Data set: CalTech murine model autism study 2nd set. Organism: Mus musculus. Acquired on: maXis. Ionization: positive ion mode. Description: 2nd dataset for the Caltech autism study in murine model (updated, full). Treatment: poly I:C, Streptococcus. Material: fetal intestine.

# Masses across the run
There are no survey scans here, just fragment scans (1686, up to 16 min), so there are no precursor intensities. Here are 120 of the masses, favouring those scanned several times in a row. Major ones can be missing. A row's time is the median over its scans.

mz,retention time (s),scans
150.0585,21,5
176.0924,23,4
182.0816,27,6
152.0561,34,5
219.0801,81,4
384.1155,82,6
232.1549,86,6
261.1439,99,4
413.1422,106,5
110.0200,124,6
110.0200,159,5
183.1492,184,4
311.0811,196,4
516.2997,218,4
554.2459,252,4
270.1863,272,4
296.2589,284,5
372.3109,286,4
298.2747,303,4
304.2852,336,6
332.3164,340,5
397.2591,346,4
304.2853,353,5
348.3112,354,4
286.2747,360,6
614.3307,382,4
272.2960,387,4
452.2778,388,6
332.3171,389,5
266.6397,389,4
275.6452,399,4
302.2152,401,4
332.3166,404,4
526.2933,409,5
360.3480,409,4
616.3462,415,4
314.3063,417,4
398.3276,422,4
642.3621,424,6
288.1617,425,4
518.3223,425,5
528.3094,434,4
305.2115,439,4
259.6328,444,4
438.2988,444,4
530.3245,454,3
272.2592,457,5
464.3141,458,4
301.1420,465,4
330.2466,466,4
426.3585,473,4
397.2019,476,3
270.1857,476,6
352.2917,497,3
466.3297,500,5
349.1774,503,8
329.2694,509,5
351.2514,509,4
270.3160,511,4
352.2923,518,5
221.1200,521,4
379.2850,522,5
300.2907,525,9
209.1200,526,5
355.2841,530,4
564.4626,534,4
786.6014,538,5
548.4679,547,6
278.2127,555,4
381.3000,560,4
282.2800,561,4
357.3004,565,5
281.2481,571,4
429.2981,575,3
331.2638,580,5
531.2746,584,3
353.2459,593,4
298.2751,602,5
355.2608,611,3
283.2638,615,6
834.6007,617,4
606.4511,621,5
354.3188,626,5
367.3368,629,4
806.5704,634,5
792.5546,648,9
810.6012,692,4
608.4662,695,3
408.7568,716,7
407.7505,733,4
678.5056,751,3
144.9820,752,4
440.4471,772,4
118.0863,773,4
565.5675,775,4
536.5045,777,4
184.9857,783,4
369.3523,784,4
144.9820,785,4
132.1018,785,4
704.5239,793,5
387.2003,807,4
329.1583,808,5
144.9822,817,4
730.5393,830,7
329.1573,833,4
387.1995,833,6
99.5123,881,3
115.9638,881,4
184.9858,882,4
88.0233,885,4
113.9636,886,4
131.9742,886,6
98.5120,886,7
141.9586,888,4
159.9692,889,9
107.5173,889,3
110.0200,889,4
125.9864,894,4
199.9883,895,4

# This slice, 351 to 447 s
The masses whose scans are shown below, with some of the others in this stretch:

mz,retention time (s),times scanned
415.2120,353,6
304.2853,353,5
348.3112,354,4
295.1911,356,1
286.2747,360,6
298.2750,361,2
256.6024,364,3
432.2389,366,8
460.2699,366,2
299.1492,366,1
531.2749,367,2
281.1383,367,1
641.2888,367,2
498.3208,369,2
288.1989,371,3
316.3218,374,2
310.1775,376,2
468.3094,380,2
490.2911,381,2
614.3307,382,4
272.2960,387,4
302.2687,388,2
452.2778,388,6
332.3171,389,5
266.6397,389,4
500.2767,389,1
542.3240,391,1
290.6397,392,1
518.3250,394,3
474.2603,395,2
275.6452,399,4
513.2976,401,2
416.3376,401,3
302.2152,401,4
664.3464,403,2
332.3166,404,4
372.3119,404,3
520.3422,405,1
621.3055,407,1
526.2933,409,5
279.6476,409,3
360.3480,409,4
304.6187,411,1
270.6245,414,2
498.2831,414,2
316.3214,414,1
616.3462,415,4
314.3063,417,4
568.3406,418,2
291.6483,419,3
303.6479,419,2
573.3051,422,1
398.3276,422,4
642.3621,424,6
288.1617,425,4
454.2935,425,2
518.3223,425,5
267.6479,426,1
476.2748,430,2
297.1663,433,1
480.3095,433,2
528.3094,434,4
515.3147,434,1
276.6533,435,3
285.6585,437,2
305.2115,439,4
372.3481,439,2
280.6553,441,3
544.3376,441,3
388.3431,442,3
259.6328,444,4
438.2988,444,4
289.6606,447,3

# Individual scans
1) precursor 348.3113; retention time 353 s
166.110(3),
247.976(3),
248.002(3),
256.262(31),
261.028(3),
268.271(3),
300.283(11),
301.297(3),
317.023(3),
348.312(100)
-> Best ion formula, uncertain: C19H42NO4+.

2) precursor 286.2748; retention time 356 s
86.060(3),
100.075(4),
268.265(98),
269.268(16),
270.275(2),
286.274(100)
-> The ion is C17H36NO2+.

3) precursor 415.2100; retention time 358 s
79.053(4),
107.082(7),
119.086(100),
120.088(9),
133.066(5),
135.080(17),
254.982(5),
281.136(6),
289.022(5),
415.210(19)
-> Best ion formula, uncertain: C22H32NaO6+.
Fragment ions: 415.210 precursor | 281.136 C13H22NaO5+ | 135.080 C9H11O+ | 119.086 C9H11+ | 79.053 C6H7+

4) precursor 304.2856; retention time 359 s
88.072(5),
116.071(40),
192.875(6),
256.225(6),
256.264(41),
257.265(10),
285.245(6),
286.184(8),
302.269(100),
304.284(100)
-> Best ion formula, uncertain: C17H38NO3+. This scan alone may not settle the call.

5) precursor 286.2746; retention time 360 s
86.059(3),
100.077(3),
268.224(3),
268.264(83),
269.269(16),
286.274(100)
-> C17H36NO2+; most likely C17H35NO2 as [M+H]+. No structure assigned. This scan alone may not settle the call.
Fragment ions: 286.274 precursor | 268.264 C17H34NO+ (loss of H2O)

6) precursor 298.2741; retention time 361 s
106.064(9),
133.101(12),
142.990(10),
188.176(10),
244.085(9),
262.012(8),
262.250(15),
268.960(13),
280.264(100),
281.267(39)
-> C18H36NO2+; most likely C18H35NO2 as [M+H]+. No structure assigned.
Ranked candidates for C18H35NO2 [M+H]+: Cassine, CC(=O)CCCCCCCCCCC1CCC(O)C(C)N1 8% | not listed 92%
Fragment ions: 280.264 C18H34NO+ (loss of H2O) | 133.101 C10H13+

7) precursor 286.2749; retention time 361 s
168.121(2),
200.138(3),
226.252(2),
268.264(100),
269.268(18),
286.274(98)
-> C17H36NO2+; most likely C17H35NO2 as [M+H]+. No structure assigned. This scan alone may not settle the call.
Fragment ions: 286.274 precursor | 268.264 C17H34NO+ (loss of H2O)

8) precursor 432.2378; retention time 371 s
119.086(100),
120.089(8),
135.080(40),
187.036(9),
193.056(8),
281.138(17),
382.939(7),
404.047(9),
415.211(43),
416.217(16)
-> Best ion formula, uncertain: C24H34NO6+.
Fragment ions: 415.211 C24H31O6+ (loss of NH3) | 281.138 C15H21O5+ | 135.080 C9H11O+ | 119.086 C9H11+

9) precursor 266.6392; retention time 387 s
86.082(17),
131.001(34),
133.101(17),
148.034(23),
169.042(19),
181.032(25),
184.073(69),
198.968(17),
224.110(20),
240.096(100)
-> Formula: undetermined. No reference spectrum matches.

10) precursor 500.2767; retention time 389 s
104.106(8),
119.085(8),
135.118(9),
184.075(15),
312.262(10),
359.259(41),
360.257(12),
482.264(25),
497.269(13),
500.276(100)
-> Best ion formula, uncertain: C25H43NO7P+. This scan alone may not settle the call.

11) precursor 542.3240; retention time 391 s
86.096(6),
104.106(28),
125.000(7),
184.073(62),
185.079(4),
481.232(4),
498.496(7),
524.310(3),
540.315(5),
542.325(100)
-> C28H49NO7P+; most likely C28H48NO7P as [M+H]+. No structure assigned. This scan alone may not settle the call.
Fragment ions: 542.325 precursor | 184.073 C5H15NO4P+ | 125.000 C2H6O4P+ | 104.106 C5H14NO+ | 86.096 C5H12N+

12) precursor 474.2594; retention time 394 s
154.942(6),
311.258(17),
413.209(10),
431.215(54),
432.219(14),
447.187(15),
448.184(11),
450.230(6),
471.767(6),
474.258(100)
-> The ion is C21H42NNaO7P+.

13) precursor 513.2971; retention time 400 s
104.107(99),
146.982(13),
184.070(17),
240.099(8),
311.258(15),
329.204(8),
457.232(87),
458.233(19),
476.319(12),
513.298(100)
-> Fragments with one fitting formula: 104.107 C5H14NO+. Candidate ion formulas, none certain: C29H41N2O6+ 0.11. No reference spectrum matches.

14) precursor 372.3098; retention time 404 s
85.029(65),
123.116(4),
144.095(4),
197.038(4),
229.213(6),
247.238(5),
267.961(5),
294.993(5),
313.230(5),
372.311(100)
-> The ion is C21H42NO4+. This scan alone may not settle the call.
Fragment ions: 372.311 precursor | 123.116 C9H15+ | 85.029 C4H5O2+

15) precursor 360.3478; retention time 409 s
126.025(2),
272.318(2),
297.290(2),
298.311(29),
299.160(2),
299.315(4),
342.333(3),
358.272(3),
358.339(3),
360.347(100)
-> Best ion formula, uncertain: C21H46NO3+.
Fragment ions: 360.347 precursor | 298.311 C19H40NO+ (loss of C2H6O2)

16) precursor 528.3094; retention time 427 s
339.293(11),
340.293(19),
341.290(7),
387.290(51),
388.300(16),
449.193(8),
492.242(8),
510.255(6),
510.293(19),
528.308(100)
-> Best ion formula, uncertain: C27H47NO7P+.

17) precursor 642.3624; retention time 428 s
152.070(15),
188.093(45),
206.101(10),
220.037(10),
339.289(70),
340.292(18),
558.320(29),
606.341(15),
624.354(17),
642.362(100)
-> Mass differences fit 2 H2O to 606.341. Fragments with one fitting formula: 152.070 C8H10NO2+. Formula: undetermined. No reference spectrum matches.

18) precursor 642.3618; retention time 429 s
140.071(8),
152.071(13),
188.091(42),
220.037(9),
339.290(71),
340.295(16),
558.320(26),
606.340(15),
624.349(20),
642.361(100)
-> Mass differences fit 2 H2O to 606.340. Fragments with one fitting formula: 152.071 C8H10NO2+, 140.071 C7H10NO2+. Formula: undetermined. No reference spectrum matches.

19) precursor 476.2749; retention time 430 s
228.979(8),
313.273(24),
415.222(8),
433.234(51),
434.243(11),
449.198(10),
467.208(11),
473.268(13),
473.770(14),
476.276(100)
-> The ion is C21H44NNaO7P+.

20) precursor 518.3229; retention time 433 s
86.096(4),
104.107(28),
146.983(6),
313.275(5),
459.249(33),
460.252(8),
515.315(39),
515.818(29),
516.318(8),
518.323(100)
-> The ion is C24H50NNaO7P+. This scan alone may not settle the call.

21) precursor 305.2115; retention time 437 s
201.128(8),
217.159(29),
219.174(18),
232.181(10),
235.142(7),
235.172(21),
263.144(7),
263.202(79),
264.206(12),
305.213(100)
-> Mass differences fit C2H2O to 263.202. Formula: undetermined. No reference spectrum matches.

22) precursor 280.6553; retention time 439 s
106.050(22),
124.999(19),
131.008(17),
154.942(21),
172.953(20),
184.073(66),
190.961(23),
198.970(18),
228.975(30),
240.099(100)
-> Reads as inorganic or metal-containing ion. This scan alone may not settle the call.

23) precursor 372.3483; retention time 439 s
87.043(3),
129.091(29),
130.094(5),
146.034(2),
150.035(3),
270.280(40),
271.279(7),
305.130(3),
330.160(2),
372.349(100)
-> Best ion formula, uncertain: C22H46NO3+. This scan alone may not settle the call.

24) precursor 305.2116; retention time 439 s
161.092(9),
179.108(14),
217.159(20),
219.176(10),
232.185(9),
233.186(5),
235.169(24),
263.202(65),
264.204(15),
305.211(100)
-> Best ion formula, uncertain: C19H29O3+. This scan alone may not settle the call.

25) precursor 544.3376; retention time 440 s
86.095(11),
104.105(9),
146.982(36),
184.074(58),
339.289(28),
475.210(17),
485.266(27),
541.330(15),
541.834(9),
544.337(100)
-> The ion is C26H52NNaO7P+. Class: Glycerophospholipids. This scan alone may not settle the call.
Fragment ions: 544.337 precursor | 485.266 C23H43NaO7P+ (loss of C3H9N) | 339.289 C21H39O3+ | 146.982 C2H5NaO4P+

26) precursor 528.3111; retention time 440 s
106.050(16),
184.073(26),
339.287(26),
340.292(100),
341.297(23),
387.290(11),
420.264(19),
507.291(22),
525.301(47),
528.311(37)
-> Best ion formula, uncertain: C27H47NO7P+.

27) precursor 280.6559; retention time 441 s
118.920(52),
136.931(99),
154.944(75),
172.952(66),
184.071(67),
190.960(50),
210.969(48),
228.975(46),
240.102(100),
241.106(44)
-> Reads as inorganic or metal-containing ion. This scan alone may not settle the call.

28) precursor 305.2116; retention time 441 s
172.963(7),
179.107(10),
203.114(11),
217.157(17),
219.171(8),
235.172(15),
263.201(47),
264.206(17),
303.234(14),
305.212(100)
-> Best ion formula, uncertain: C19H29O3+.

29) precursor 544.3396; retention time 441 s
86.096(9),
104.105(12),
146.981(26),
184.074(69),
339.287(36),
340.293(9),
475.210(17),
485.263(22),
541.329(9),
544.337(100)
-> The ion is C26H52NNaO7P+. Class: Glycerophospholipids. This scan alone may not settle the call.
Fragment ions: 544.337 precursor | 485.263 C23H43NaO7P+ (loss of C3H9N) | 339.287 C19H40NaO3+ | 146.981 C2H5NaO4P+ | 86.096 C5H12N+

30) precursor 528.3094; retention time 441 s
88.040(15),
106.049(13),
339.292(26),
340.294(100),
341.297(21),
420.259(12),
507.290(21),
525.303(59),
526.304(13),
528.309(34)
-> Best ion formula, uncertain: C27H47NO7P+.

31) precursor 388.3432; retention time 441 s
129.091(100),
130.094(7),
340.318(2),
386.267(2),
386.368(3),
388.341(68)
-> Fragments with one fitting formula: 129.091 C7H13O2+. Candidate ion formulas, none certain: C22H46NO4+ 0.62. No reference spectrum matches.

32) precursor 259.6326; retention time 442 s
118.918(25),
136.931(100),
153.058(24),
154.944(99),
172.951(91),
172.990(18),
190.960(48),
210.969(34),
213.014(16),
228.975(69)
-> Reads as inorganic or metal-containing ion.

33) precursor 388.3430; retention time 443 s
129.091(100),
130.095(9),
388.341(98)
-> Fragments with one fitting formula: 129.091 C7H13O2+. Candidate ion formulas, none certain: C22H46NO4+ 0.55. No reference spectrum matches.

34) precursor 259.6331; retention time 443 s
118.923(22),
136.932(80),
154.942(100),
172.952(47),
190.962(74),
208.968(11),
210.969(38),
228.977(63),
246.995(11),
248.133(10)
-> Reads as inorganic or metal-containing ion.

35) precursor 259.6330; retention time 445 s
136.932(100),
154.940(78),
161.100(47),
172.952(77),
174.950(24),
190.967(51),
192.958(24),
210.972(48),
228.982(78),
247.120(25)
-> Reads as inorganic or metal-containing ion.

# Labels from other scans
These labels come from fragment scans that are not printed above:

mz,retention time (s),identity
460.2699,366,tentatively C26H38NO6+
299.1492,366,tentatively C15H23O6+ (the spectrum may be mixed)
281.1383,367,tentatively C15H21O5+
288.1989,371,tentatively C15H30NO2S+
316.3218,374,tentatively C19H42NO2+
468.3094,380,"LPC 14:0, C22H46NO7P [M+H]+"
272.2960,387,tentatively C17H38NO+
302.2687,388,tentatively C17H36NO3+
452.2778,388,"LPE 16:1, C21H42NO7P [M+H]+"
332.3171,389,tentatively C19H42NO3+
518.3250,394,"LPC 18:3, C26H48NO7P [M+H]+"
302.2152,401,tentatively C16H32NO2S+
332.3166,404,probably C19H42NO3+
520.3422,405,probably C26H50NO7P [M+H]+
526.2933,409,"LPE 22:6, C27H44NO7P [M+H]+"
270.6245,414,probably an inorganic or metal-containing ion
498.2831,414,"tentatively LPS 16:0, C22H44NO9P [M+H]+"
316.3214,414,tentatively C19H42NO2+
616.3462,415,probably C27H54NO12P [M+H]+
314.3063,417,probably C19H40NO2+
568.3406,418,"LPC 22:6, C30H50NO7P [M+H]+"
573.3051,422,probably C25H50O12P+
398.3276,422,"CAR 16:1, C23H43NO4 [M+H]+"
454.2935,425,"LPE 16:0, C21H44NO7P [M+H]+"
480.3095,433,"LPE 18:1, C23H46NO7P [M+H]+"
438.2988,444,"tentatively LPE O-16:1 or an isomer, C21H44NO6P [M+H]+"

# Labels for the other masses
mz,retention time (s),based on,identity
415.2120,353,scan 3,tentatively C22H32NaO6+
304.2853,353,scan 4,tentatively C17H38NO3+
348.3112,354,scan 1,tentatively C19H42NO4+
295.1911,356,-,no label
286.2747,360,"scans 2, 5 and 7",probably C17H35NO2 [M+H]+
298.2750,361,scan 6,probably C18H35NO2 [M+H]+
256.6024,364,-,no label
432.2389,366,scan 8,tentatively C24H34NO6+
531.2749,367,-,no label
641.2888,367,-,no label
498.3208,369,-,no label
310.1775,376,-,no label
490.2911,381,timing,probably [M+Na]+ of the molecule that gives 468.3094 (LPC 14:0)
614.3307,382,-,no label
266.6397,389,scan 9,no label
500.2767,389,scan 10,tentatively C25H43NO7P+
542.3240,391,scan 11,probably C28H48NO7P [M+H]+
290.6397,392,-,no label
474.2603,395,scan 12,probably C21H42NNaO7P+
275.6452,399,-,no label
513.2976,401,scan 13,no label
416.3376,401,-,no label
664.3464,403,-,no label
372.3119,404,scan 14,probably C21H42NO4+
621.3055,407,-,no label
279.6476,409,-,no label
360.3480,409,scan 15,tentatively C21H46NO3+
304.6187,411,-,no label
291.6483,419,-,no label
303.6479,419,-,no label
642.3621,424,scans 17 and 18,no label
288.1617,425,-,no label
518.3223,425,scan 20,probably C24H50NNaO7P+
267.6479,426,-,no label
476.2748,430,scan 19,probably C21H44NNaO7P+
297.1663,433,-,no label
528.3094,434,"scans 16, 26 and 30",tentatively C27H47NO7P+
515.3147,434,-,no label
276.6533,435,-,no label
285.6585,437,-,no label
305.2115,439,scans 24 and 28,tentatively C19H29O3+
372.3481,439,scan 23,tentatively C22H46NO3+
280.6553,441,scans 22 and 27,probably an inorganic or metal-containing ion
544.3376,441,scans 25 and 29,probably C26H52NNaO7P+
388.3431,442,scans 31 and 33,no label
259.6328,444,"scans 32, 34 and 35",probably an inorganic or metal-containing ion
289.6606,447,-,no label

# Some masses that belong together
- At 380 s, 2 masses probably come from one molecule, LPC 14:0 (C22H46NO7P): 468.3094 [M+H]+ and 490.2911 [M+Na]+.